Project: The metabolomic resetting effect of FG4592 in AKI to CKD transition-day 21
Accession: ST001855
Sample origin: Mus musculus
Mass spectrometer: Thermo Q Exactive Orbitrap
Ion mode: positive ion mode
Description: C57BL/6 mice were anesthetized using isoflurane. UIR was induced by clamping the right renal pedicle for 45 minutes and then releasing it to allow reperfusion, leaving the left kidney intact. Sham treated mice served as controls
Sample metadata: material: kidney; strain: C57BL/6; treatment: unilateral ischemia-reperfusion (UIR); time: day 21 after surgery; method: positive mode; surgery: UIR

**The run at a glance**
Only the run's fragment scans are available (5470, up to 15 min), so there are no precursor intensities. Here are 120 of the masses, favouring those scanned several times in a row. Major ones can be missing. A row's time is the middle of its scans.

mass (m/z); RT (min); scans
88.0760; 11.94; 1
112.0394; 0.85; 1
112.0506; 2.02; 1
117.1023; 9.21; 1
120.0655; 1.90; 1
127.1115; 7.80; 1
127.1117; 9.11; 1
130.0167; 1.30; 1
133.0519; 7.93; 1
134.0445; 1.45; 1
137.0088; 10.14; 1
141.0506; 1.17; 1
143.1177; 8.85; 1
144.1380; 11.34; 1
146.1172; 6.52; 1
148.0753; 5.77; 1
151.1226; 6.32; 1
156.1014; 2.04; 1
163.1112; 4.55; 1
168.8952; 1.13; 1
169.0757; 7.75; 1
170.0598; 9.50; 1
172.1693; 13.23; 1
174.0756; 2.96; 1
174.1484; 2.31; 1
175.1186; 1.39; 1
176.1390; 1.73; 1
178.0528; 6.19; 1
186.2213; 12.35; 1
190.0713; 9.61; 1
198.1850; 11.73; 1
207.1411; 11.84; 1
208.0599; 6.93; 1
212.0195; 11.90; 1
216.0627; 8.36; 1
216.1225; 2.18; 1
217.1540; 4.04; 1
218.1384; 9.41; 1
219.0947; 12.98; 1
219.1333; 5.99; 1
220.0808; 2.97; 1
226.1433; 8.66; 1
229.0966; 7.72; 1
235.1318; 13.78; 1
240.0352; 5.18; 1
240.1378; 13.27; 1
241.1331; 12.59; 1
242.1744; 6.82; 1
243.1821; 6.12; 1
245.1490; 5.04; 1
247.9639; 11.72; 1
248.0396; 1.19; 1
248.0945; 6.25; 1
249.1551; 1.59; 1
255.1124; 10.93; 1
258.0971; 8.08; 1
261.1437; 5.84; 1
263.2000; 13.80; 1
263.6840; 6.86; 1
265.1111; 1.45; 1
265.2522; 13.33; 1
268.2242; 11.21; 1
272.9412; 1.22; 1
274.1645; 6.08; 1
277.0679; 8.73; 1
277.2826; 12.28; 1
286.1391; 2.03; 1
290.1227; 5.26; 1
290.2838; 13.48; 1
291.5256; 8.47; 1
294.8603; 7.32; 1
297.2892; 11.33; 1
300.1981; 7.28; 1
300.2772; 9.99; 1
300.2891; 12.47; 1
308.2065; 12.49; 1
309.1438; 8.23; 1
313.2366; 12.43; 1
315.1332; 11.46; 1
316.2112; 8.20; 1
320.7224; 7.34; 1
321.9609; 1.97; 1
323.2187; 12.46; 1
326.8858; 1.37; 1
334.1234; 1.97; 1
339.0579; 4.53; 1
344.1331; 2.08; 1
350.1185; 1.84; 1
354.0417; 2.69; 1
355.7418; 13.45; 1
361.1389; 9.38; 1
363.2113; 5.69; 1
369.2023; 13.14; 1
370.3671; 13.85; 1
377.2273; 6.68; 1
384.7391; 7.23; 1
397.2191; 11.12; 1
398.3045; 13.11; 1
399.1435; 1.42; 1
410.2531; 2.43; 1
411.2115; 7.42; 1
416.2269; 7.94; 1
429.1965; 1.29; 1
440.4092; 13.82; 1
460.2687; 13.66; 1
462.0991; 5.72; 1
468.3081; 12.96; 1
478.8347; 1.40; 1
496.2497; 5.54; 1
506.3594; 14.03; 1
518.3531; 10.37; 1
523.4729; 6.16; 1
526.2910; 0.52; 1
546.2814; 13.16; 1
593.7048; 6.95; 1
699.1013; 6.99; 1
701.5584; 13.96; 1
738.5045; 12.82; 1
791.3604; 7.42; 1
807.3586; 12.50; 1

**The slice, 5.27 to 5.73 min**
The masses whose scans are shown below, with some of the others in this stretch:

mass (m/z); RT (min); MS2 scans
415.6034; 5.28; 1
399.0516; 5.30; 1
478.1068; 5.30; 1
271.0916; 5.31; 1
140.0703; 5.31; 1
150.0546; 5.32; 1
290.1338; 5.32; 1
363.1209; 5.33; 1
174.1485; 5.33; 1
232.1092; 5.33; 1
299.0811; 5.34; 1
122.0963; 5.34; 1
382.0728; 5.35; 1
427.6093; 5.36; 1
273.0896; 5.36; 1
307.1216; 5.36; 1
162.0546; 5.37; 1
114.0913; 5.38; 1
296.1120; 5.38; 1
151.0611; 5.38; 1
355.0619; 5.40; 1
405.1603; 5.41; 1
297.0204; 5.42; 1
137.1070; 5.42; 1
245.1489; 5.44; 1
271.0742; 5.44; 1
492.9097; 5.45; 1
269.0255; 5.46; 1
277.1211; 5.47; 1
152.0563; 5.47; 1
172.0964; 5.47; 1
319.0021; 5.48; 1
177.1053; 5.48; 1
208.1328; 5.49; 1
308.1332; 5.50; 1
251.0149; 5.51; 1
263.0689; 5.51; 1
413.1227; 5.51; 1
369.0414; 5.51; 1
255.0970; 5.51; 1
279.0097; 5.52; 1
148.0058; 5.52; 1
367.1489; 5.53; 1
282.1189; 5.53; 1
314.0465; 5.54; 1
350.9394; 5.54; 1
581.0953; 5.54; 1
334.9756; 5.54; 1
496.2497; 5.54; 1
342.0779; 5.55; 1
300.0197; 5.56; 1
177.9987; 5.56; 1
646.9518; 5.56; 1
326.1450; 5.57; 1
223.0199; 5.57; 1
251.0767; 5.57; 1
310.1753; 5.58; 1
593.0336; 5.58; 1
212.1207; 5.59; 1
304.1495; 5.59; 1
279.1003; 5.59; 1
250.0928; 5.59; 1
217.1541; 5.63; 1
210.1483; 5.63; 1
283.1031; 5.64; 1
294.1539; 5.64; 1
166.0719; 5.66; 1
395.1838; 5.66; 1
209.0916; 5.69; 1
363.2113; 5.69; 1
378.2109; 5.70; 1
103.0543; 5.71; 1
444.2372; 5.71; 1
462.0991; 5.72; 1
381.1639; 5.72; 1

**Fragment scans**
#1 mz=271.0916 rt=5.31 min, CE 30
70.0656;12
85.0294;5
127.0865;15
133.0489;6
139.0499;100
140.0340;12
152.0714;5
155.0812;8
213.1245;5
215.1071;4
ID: The ion is C11H15N2O6+.
Chance of each structure for C11H14N2O6 [M+H]+: 1 Beta-ribofuranosylpyridin-4-one 3-carboxamide, NC(=O)c1cn(C2OC(CO)C(O)C2O)ccc1=O 0.15; NC(=O)c1cccn(C2OC(CO)C(O)C2O)c1=O 0.07; not listed 0.78
Peak formulas, by exact mass: m/z 70.0656 C4H8N+; m/z 85.0294 C4H5O2+; m/z 127.0865 C6H11N2O+; m/z 133.0489 C5H9O4+; m/z 139.0499 C6H7N2O2+; m/z 140.0340 C6H6NO3+; m/z 152.0714 C8H10NO2+; m/z 155.0812 C7H11N2O2+

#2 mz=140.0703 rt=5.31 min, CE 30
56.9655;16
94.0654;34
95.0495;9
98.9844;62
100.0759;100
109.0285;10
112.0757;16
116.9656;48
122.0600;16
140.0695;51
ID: The ion is C7H10NO2+.
Peak formulas, by exact mass: m/z 94.0654 C6H8N+ (CH2O2 lost); m/z 95.0495 C6H7O+ (CH3NO lost); m/z 109.0285 C6H5O2+ (CH5N lost); m/z 112.0757 C6H10NO+ (CO lost); m/z 122.0600 C7H8NO+ (H2O lost); m/z 140.0695 C7H10NO2+ precursor

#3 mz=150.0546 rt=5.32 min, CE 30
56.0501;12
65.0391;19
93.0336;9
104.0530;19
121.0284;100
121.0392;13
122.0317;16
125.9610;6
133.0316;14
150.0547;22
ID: The ion is C8H8NO2+.
Peak formulas, by exact mass: m/z 65.0391 C5H5+ (C3H3NO2 lost); m/z 93.0336 C6H5O+ (C2H3NO lost); m/z 121.0284 C7H5O2+ (CH3N lost); m/z 150.0547 C8H8NO2+ precursor

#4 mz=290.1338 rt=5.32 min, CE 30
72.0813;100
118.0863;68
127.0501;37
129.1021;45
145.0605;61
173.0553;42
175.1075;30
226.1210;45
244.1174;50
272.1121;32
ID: C11H20N3O6+; most likely C11H19N3O6 as [M+H]+. No structure assigned.
Chance of each structure for C11H19N3O6 [M+H]+: Asp-Gly-Val, CC(C)C(NC(=O)CNC(=O)C(N)CC(=O)O)C(=O)O 0.14; CC(C)C(NC(=O)CNC(=O)CC(N)C(=O)O)C(=O)O (in silico) 0.04; not listed 0.82
Peak formulas, by exact mass: m/z 72.0813 C4H10N+; m/z 118.0863 C5H12NO2+; m/z 127.0501 C5H7N2O2+; m/z 129.1021 C6H13N2O+; m/z 145.0605 C5H9N2O3+; m/z 173.0553 C6H9N2O4+; m/z 175.1075 C7H15N2O3+

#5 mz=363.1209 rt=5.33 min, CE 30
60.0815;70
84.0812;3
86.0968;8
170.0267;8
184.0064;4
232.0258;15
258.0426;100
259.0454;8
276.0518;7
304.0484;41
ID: Mass differences fit C3H9N to 304.0484. Small ions: 86.0968 C5H12N+, 60.0815 C3H10N+. Formula: undetermined. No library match.

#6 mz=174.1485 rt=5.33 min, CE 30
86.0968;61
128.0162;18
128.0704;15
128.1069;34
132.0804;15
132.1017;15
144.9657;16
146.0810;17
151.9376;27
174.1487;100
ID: The ion is C9H20NO2+. The spectrum may be mixed.

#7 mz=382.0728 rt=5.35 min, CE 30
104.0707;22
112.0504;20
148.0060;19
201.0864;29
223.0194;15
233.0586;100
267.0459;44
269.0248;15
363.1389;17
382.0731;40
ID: Small ions: 112.0504 C4H6N3O+, 104.0707 C4H10NO2+. Formula: undetermined. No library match.

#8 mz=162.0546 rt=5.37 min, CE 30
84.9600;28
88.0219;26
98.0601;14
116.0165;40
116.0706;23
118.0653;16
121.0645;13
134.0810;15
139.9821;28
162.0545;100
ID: Best ion formula, uncertain: C9H8NO2+. The spectrum may be mixed.

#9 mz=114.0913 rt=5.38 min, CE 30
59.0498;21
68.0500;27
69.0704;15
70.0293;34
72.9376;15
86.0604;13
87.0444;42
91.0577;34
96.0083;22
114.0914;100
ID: C6H12NO+; most likely C6H11NO as [M+H]+. No structure assigned. The spectrum may be mixed.

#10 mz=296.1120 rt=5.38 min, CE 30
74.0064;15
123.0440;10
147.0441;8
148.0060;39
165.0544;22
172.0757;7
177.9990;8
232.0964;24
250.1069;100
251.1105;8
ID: C14H18NO6+; most likely C14H17NO6 as [M+H]+. No structure assigned. Likely class: Carboxylic acids and derivatives.
Peak formulas, by exact mass: m/z 123.0440 C7H7O2+; m/z 147.0441 C9H7O2+; m/z 165.0544 C9H9O3+; m/z 172.0757 C11H10NO+; m/z 232.0964 C13H14NO3+ (CH2O2 + H2O lost); m/z 250.1069 C13H16NO4+ (CH2O2 lost)

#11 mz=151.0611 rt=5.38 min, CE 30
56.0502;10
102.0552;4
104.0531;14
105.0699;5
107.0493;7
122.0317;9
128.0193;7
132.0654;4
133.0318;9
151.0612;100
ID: Best ion formula, uncertain: C5H12NO2S+. The selected precursor is its M+1 isotope peak. The spectrum may be mixed.

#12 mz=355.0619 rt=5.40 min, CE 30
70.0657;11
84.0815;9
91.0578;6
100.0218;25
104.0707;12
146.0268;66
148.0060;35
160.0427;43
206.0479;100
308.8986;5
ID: Candidate ion formulas, none certain: C11H19N2O7S2+ 0.62. The first would be C11H18N2O7S2 as [M+H]+. Assuming C11H19N2O7S2+: fragments: 206.0479 C7H12NO4S+, 160.0427 C6H10NO2S+, 148.0060 C4H6NO3S+, 146.0268 C5H8NO2S+, 104.0707 C4H10NO2+, 100.0218 C4H6NS+, 91.0578 C4H11S+, 84.0815 C5H10N+, 70.0657 C4H8N+. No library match. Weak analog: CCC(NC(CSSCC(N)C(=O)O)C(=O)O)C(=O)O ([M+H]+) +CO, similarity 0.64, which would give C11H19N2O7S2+.

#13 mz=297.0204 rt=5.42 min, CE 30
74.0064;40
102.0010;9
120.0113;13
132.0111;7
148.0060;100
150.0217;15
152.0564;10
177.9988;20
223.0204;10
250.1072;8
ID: [M+H]+ of C8H12N2O6S2; best candidate, uncertain: O=CNC(CSSCC(NC=O)C(=O)O)C(=O)O. Likely class: Carboxylic acids and derivatives.
Chance of each structure for C8H12N2O6S2 [M+H]+: O=CNC(CSSCC(NC=O)C(=O)O)C(=O)O 0.52; not listed 0.48
Peak formulas, by exact mass: m/z 74.0064 C2H4NS+; m/z 102.0010 C3H4NOS+; m/z 120.0113 C3H6NO2S+; m/z 132.0111 C4H6NO2S+; m/z 148.0060 C4H6NO3S+; m/z 150.0217 C4H8NO3S+; m/z 152.0564 C4H10NO5+; m/z 177.9988 C5H8NO2S2+; m/z 223.0204 C6H11N2O3S2+ (C2H2O3 lost)

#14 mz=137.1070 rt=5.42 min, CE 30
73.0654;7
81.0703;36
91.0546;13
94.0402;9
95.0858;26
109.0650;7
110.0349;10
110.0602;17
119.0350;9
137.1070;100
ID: The ion is C8H13N2+.
Chance of each structure for C8H12N2 [M+H]+: Phenelzine, NNCCc1ccccc1 0.10; N,n-dimethyl-1,4-phenylenediamine, CN(C)c1ccc(N)cc1 0.04; not listed 0.86
Peak formulas, by exact mass: m/z 81.0703 C6H9+ (C2H4N2 lost); m/z 91.0546 C7H7+ (CH6N2 lost); m/z 95.0858 C7H11+ (CH2N2 lost); m/z 137.1070 C8H13N2+ precursor

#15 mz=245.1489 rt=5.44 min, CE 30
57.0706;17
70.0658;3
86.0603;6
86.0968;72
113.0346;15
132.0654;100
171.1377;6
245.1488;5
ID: The ion is C11H21N2O4+. Likely class: Carboxylic acids and derivatives.
Peak formulas, by exact mass: m/z 57.0706 C4H9+; m/z 86.0603 C4H8NO+; m/z 86.0968 C5H12N+; m/z 113.0346 C4H5N2O2+; m/z 132.0654 C5H10NO3+; m/z 171.1377 C10H19O2+ (CH2N2O2 lost); m/z 245.1488 C11H21N2O4+ precursor

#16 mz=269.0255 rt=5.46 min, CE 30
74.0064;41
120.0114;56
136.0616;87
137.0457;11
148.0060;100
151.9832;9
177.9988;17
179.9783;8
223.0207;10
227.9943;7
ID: C7H13N2O5S2+; most likely C7H12N2O5S2 as [M+H]+. No structure assigned. Likely class: Carboxylic acids and derivatives.
Chance of each structure for C7H12N2O5S2 [M+H]+: NC(CSSCC(NC=O)C(=O)O)C(=O)O (in silico) 0.16; not listed 0.84
Peak formulas, by exact mass: m/z 74.0064 C2H4NS+; m/z 120.0114 C3H6NO2S+; m/z 137.0457 C5H13S2+; m/z 148.0060 C4H6NO3S+; m/z 151.9832 C3H6NO2S2+; m/z 177.9988 C5H8NO2S2+ (C2H5NO3 lost); m/z 179.9783 C4H6NO3S2+ (C3H7NO2 lost); m/z 223.0207 C6H11N2O3S2+ (CH2O2 lost)

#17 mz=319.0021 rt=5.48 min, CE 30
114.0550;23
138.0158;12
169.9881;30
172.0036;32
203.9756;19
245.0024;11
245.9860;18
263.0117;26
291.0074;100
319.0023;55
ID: Comes out with scan 13, and the two masses fit one molecule, C8H12N2O6S2, as [M+H]+ there and [M+Na]+ here. So this ion is probably C8H12N2NaO6S2+.
Peak formulas, by exact mass: m/z 114.0550 C5H8NO2+; m/z 138.0158 C4H5NNaO3+; m/z 169.9881 C4H5NNaO3S+; m/z 172.0036 C4H7NNaO3S+; m/z 203.9756 C4H7NNaO3S2+; m/z 245.0024 C6H10N2NaO3S2+ (C2H2O3 lost); m/z 245.9860 C6H9NNaO4S2+ (C2H3NO2 lost); m/z 291.0074 C7H12N2NaO5S2+ (CO lost); m/z 319.0023 C8H12N2NaO6S2+ precursor

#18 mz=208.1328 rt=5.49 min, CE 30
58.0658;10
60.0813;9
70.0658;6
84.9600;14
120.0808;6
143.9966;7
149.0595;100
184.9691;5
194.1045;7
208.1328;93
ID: The ion is C12H18NO2+.
Peak formulas, by exact mass: m/z 58.0658 C3H8N+; m/z 60.0813 C3H10N+; m/z 70.0658 C4H8N+; m/z 120.0808 C8H10N+ (C4H8O2 lost); m/z 149.0595 C9H9O2+ (C3H9N lost); m/z 208.1328 C12H18NO2+ precursor

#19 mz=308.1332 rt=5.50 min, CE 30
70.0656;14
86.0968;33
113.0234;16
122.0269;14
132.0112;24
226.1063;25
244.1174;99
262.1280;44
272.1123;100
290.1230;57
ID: C12H22NO8+; most likely C12H21NO8 as [M+H]+. No structure assigned. Likely class: Carboxylic acids and derivatives.
Chance of each structure for C12H21NO8 [M+H]+: CC(C)CC(NC(=O)C1OC(O)C(O)C(O)C1O)C(=O)O (in silico) 0.10; not listed 0.90
Peak formulas, by exact mass: m/z 70.0656 C4H8N+; m/z 86.0968 C5H12N+; m/z 113.0234 C5H5O3+; m/z 244.1174 C11H18NO5+ (CH2O2 + H2O lost); m/z 262.1280 C11H20NO6+ (CH2O2 lost); m/z 272.1123 C12H18NO6+ (2 H2O lost); m/z 290.1230 C12H20NO7+ (H2O lost)

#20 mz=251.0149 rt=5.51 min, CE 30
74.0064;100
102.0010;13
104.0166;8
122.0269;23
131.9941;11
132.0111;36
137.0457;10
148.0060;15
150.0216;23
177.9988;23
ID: Best ion formula, uncertain: C7H11N2O4S2+. Likely class: Carboxylic acids and derivatives.
Peak formulas, by exact mass: m/z 74.0064 C2H4NS+; m/z 102.0010 C3H4NOS+; m/z 104.0166 C3H6NOS+; m/z 122.0269 C3H8NO2S+; m/z 131.9941 C4H6NS2+; m/z 132.0111 C4H6NO2S+; m/z 148.0060 C4H6NO3S+; m/z 150.0216 C4H8NO3S+; m/z 177.9988 C5H8NO2S2+ (C2H3NO2 lost)

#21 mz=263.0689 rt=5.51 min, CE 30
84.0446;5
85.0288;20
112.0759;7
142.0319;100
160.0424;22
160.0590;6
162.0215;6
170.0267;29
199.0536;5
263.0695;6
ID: The ion is C9H15N2O5S+. Likely class: Carboxylic acids and derivatives.
Chance of each structure for C9H16N2O6S [M+H-H2O]+: O=C(O)CCC(O)NC(CS)C(=O)NCC(=O)O (in silico) 0.16; not listed 0.84
Peak formulas, by exact mass: m/z 84.0446 C4H6NO+; m/z 85.0288 C4H5O2+; m/z 112.0759 C6H10NO+; m/z 142.0319 C6H8NOS+; m/z 160.0424 C6H10NO2S+; m/z 162.0215 C5H8NO3S+; m/z 170.0267 C7H8NO2S+ (C2H7NO3 lost); m/z 199.0536 C8H11N2O2S+ (CH2O2 + H2O lost); m/z 263.0695 C9H15N2O5S+ precursor

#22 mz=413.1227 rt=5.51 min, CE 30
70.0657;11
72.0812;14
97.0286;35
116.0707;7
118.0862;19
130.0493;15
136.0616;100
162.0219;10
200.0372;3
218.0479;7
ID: C15H21N6O6S+; most likely C15H20N6O6S as [M+H]+. No structure assigned. Likely class: 5'-deoxyribonucleosides.
Chance of each structure for C15H20N6O6S [M+H]+: CC(=O)NC(CSCC1OC(n2cnc3c(N)ncnc32)C(O)C1O)C(=O)O (in silico) 0.22; not listed 0.78
Peak formulas, by exact mass: m/z 70.0657 C4H8N+; m/z 72.0812 C4H10N+; m/z 97.0286 C5H5O2+; m/z 116.0707 C5H10NO2+; m/z 118.0862 C5H12NO2+; m/z 130.0493 C5H8NO3+; m/z 136.0616 C5H6N5+; m/z 162.0219 C5H8NO3S+; m/z 218.0479 C8H12NO4S+

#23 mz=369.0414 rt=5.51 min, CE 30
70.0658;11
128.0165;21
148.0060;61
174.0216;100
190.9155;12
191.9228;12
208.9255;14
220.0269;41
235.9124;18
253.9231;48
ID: Small ions: 70.0658 C4H8N+. Formula: undetermined. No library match.

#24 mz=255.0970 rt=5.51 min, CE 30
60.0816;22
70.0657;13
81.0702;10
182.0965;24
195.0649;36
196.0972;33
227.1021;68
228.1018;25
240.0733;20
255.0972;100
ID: Mass differences fit CO to 227.1021. Small ions: 81.0702 C6H9+, 70.0657 C4H8N+. Possible markers: 70.0657 (proline immonium). Candidate ion formulas, none certain: C11H15N2O5+ 0.35. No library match.

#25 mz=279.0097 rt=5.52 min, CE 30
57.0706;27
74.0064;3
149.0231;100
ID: The ion is C8H11N2O5S2+. This ion alone may not settle the call.
Peak formulas, by exact mass: m/z 57.0706 C4H9+; m/z 149.0231 C8H5O3+

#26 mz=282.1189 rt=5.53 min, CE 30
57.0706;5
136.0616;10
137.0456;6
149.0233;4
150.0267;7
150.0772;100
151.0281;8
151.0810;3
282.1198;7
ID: The ion is C11H16N5O4+.
Peak formulas, by exact mass: m/z 57.0706 C4H9+; m/z 136.0616 C5H6N5+; m/z 137.0456 C5H5N4O+; m/z 149.0233 C8H5O3+; m/z 150.0772 C6H8N5+; m/z 282.1198 C11H16N5O4+ precursor

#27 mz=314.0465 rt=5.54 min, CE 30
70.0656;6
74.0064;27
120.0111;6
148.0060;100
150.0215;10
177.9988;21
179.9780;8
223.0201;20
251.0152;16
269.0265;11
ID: The ion is C8H16N3O6S2+. This ion alone may not settle the call.
Peak formulas, by exact mass: m/z 70.0656 C4H8N+; m/z 74.0064 C2H4NS+; m/z 120.0111 C3H6NO2S+; m/z 148.0060 C4H6NO3S+; m/z 150.0215 C4H8NO3S+; m/z 177.9988 C5H8NO2S2+; m/z 179.9780 C4H6NO3S2+; m/z 223.0201 C6H11N2O3S2+ (C2H5NO3 lost); m/z 251.0152 C7H11N2O4S2+ (CH5NO2 lost); m/z 269.0265 C7H13N2O5S2+ (CH3NO lost)

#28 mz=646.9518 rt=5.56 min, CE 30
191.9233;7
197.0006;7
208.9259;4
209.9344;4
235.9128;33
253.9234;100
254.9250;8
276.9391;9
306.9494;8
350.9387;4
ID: Likely inorganic or metal-containing ion.

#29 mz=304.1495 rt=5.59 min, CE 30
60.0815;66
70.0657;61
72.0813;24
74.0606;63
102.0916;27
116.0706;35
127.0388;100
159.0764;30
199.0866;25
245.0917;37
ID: Best ion formula, uncertain: C12H22N3O6+. The call may need more than this one scan.
Peak formulas, by exact mass: m/z 60.0815 C3H10N+; m/z 70.0657 C4H8N+; m/z 72.0813 C4H10N+; m/z 74.0606 C3H8NO+; m/z 102.0916 C5H12NO+; m/z 116.0706 C5H10NO2+; m/z 127.0388 C6H7O3+; m/z 159.0764 C6H11N2O3+

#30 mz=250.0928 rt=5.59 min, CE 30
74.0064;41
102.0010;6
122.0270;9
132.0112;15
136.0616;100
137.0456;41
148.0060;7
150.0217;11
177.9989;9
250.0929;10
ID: The ion is C10H12N5O3+. This ion alone may not settle the call.
Peak formulas, by exact mass: m/z 136.0616 C5H6N5+; m/z 137.0456 C5H5N4O+; m/z 250.0929 C10H12N5O3+ precursor

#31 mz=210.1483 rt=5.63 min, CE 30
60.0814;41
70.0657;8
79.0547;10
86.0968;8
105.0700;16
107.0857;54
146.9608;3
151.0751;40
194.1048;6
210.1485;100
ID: The ion is C12H20NO2+.
Peak formulas, by exact mass: m/z 60.0814 C3H10N+; m/z 70.0657 C4H8N+; m/z 79.0547 C6H7+; m/z 86.0968 C5H12N+; m/z 105.0700 C8H9+; m/z 107.0857 C8H11+; m/z 151.0751 C9H11O2+ (C3H9N lost); m/z 210.1485 C12H20NO2+ precursor

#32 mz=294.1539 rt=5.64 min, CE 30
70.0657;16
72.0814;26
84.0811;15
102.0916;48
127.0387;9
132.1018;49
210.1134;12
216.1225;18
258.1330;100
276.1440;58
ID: C12H24NO7+; most likely C12H23NO7 as [M+H]+. No structure assigned.
Peak formulas, by exact mass: m/z 70.0657 C4H8N+; m/z 72.0814 C4H10N+; m/z 84.0811 C5H10N+; m/z 102.0916 C5H12NO+; m/z 127.0387 C6H7O3+; m/z 132.1018 C6H14NO2+; m/z 210.1134 C11H16NO3+; m/z 216.1225 C10H18NO4+ (C2H6O3 lost); m/z 258.1330 C12H20NO5+ (2 H2O lost); m/z 276.1440 C12H22NO6+ (H2O lost)

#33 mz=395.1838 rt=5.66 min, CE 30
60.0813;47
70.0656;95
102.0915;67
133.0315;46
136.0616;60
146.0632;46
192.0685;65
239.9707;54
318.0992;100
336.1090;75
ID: Small ions: 102.0915 C5H12NO+, 70.0656 C4H8N+, 60.0813 C3H10N+. Possible markers: 70.0656 (proline immonium). Formula: undetermined. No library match.

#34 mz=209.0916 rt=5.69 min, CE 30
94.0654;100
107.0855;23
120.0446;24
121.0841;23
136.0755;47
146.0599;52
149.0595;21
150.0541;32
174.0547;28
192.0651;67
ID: Tentative: Kynurenine (C10H12N2O3, [M+H]+), Nc1ccccc1C(=O)CC(N)C(=O)O, or a close isomer.
Peak formulas, by exact mass: m/z 94.0654 C6H8N+; m/z 120.0446 C7H6NO+ (C3H7NO2 lost); m/z 136.0755 C8H10NO+ (C2H3NO2 lost); m/z 146.0599 C9H8NO+ (CH5NO2 lost); m/z 150.0541 C8H8NO2+ (C2H5NO lost); m/z 174.0547 C10H8NO2+ (H2O + NH3 lost); m/z 192.0651 C10H10NO3+ (NH3 lost)

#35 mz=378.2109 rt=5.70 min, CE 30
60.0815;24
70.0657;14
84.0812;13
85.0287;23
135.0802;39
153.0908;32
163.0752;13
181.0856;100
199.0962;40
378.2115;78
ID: Candidate ion formulas, none certain: C17H32NO8+ 0.73. Assuming C17H32NO8+: peaks explained: 199.0962 C10H15O4+, 181.0856 C10H13O3+, 163.0752 C10H11O2+, 153.0908 C9H13O2+, 135.0802 C9H11O+, 85.0287 C4H5O2+. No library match.

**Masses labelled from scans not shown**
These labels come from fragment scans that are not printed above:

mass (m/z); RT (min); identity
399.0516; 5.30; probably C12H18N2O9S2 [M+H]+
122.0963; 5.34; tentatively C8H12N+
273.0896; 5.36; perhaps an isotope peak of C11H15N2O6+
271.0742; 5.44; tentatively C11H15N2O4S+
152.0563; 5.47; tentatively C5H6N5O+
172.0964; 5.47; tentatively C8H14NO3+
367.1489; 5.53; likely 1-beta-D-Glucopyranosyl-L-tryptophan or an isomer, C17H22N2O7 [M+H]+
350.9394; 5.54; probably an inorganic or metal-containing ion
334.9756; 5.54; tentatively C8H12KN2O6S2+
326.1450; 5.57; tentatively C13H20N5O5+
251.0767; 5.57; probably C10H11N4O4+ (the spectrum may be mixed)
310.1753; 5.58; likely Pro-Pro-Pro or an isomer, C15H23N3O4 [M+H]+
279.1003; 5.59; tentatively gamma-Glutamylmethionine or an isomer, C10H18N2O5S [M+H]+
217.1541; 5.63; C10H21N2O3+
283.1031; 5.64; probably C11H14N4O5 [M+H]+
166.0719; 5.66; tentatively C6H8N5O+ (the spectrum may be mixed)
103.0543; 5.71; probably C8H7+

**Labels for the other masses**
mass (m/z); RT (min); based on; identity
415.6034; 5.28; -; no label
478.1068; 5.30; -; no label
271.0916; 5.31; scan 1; C11H15N2O6+
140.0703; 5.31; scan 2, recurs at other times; C7H10NO2+ (perhaps background, or a peak's tail)
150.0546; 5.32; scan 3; C8H8NO2+
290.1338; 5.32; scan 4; probably C11H19N3O6 [M+H]+
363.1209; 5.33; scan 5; no label
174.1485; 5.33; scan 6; probably C9H20NO2+ (the spectrum may be mixed)
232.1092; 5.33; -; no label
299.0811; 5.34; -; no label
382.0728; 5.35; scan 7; no label
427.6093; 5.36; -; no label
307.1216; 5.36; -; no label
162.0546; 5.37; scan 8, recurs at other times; tentatively C9H8NO2+ (the spectrum may be mixed) (perhaps background, or a peak's tail)
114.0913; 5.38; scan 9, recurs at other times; probably C6H11NO [M+H]+ (the spectrum may be mixed) (perhaps background, or a peak's tail)
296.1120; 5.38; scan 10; probably C14H17NO6 [M+H]+
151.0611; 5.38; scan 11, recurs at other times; perhaps an isotope peak of C5H12NO2S+ (perhaps background, or a peak's tail)
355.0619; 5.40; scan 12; no label
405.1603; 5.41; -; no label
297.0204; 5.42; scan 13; tentatively O=CNC(CSSCC(NC=O)C(=O)O)C(=O)O, C8H12N2O6S2 [M+H]+
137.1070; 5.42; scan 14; C8H13N2+
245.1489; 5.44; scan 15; C11H21N2O4+
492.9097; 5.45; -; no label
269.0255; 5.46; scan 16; probably C7H12N2O5S2 [M+H]+
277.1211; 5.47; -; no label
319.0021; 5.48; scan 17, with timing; probably [M+Na]+ of the molecule that gives 297.0204 (tentatively O=CNC(CSSCC(NC=O)C(=O)O)C(=O)O)
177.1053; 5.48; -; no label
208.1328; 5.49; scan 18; C12H18NO2+
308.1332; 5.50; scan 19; probably C12H21NO8 [M+H]+
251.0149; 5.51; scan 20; tentatively C7H11N2O4S2+
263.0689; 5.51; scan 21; C9H15N2O5S+
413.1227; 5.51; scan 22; probably C15H20N6O6S [M+H]+
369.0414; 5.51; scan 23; no label
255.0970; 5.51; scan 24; no label
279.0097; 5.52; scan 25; probably C8H11N2O5S2+
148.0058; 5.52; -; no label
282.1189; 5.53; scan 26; C11H16N5O4+
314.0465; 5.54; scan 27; probably C8H16N3O6S2+
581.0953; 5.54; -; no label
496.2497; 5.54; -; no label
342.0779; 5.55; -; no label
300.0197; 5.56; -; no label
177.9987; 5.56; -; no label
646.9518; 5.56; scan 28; probably an inorganic or metal-containing ion
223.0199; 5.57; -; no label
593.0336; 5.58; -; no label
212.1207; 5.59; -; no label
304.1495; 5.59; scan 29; tentatively C12H22N3O6+
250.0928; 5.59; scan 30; probably C10H12N5O3+
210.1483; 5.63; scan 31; C12H20NO2+
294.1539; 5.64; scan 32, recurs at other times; probably C12H23NO7 [M+H]+ (perhaps background, or a peak's tail)
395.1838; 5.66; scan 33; no label
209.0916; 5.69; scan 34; tentatively Kynurenine or an isomer, C10H12N2O3 [M+H]+
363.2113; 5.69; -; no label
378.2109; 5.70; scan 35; no label
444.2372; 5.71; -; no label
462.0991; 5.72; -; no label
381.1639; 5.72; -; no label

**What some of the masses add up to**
- At 5.42 min, 2 masses probably come from one molecule, tentatively O=CNC(CSSCC(NC=O)C(=O)O)C(=O)O (C8H12N2O6S2): 297.0204 [M+H]+ and 319.0021 [M+Na]+.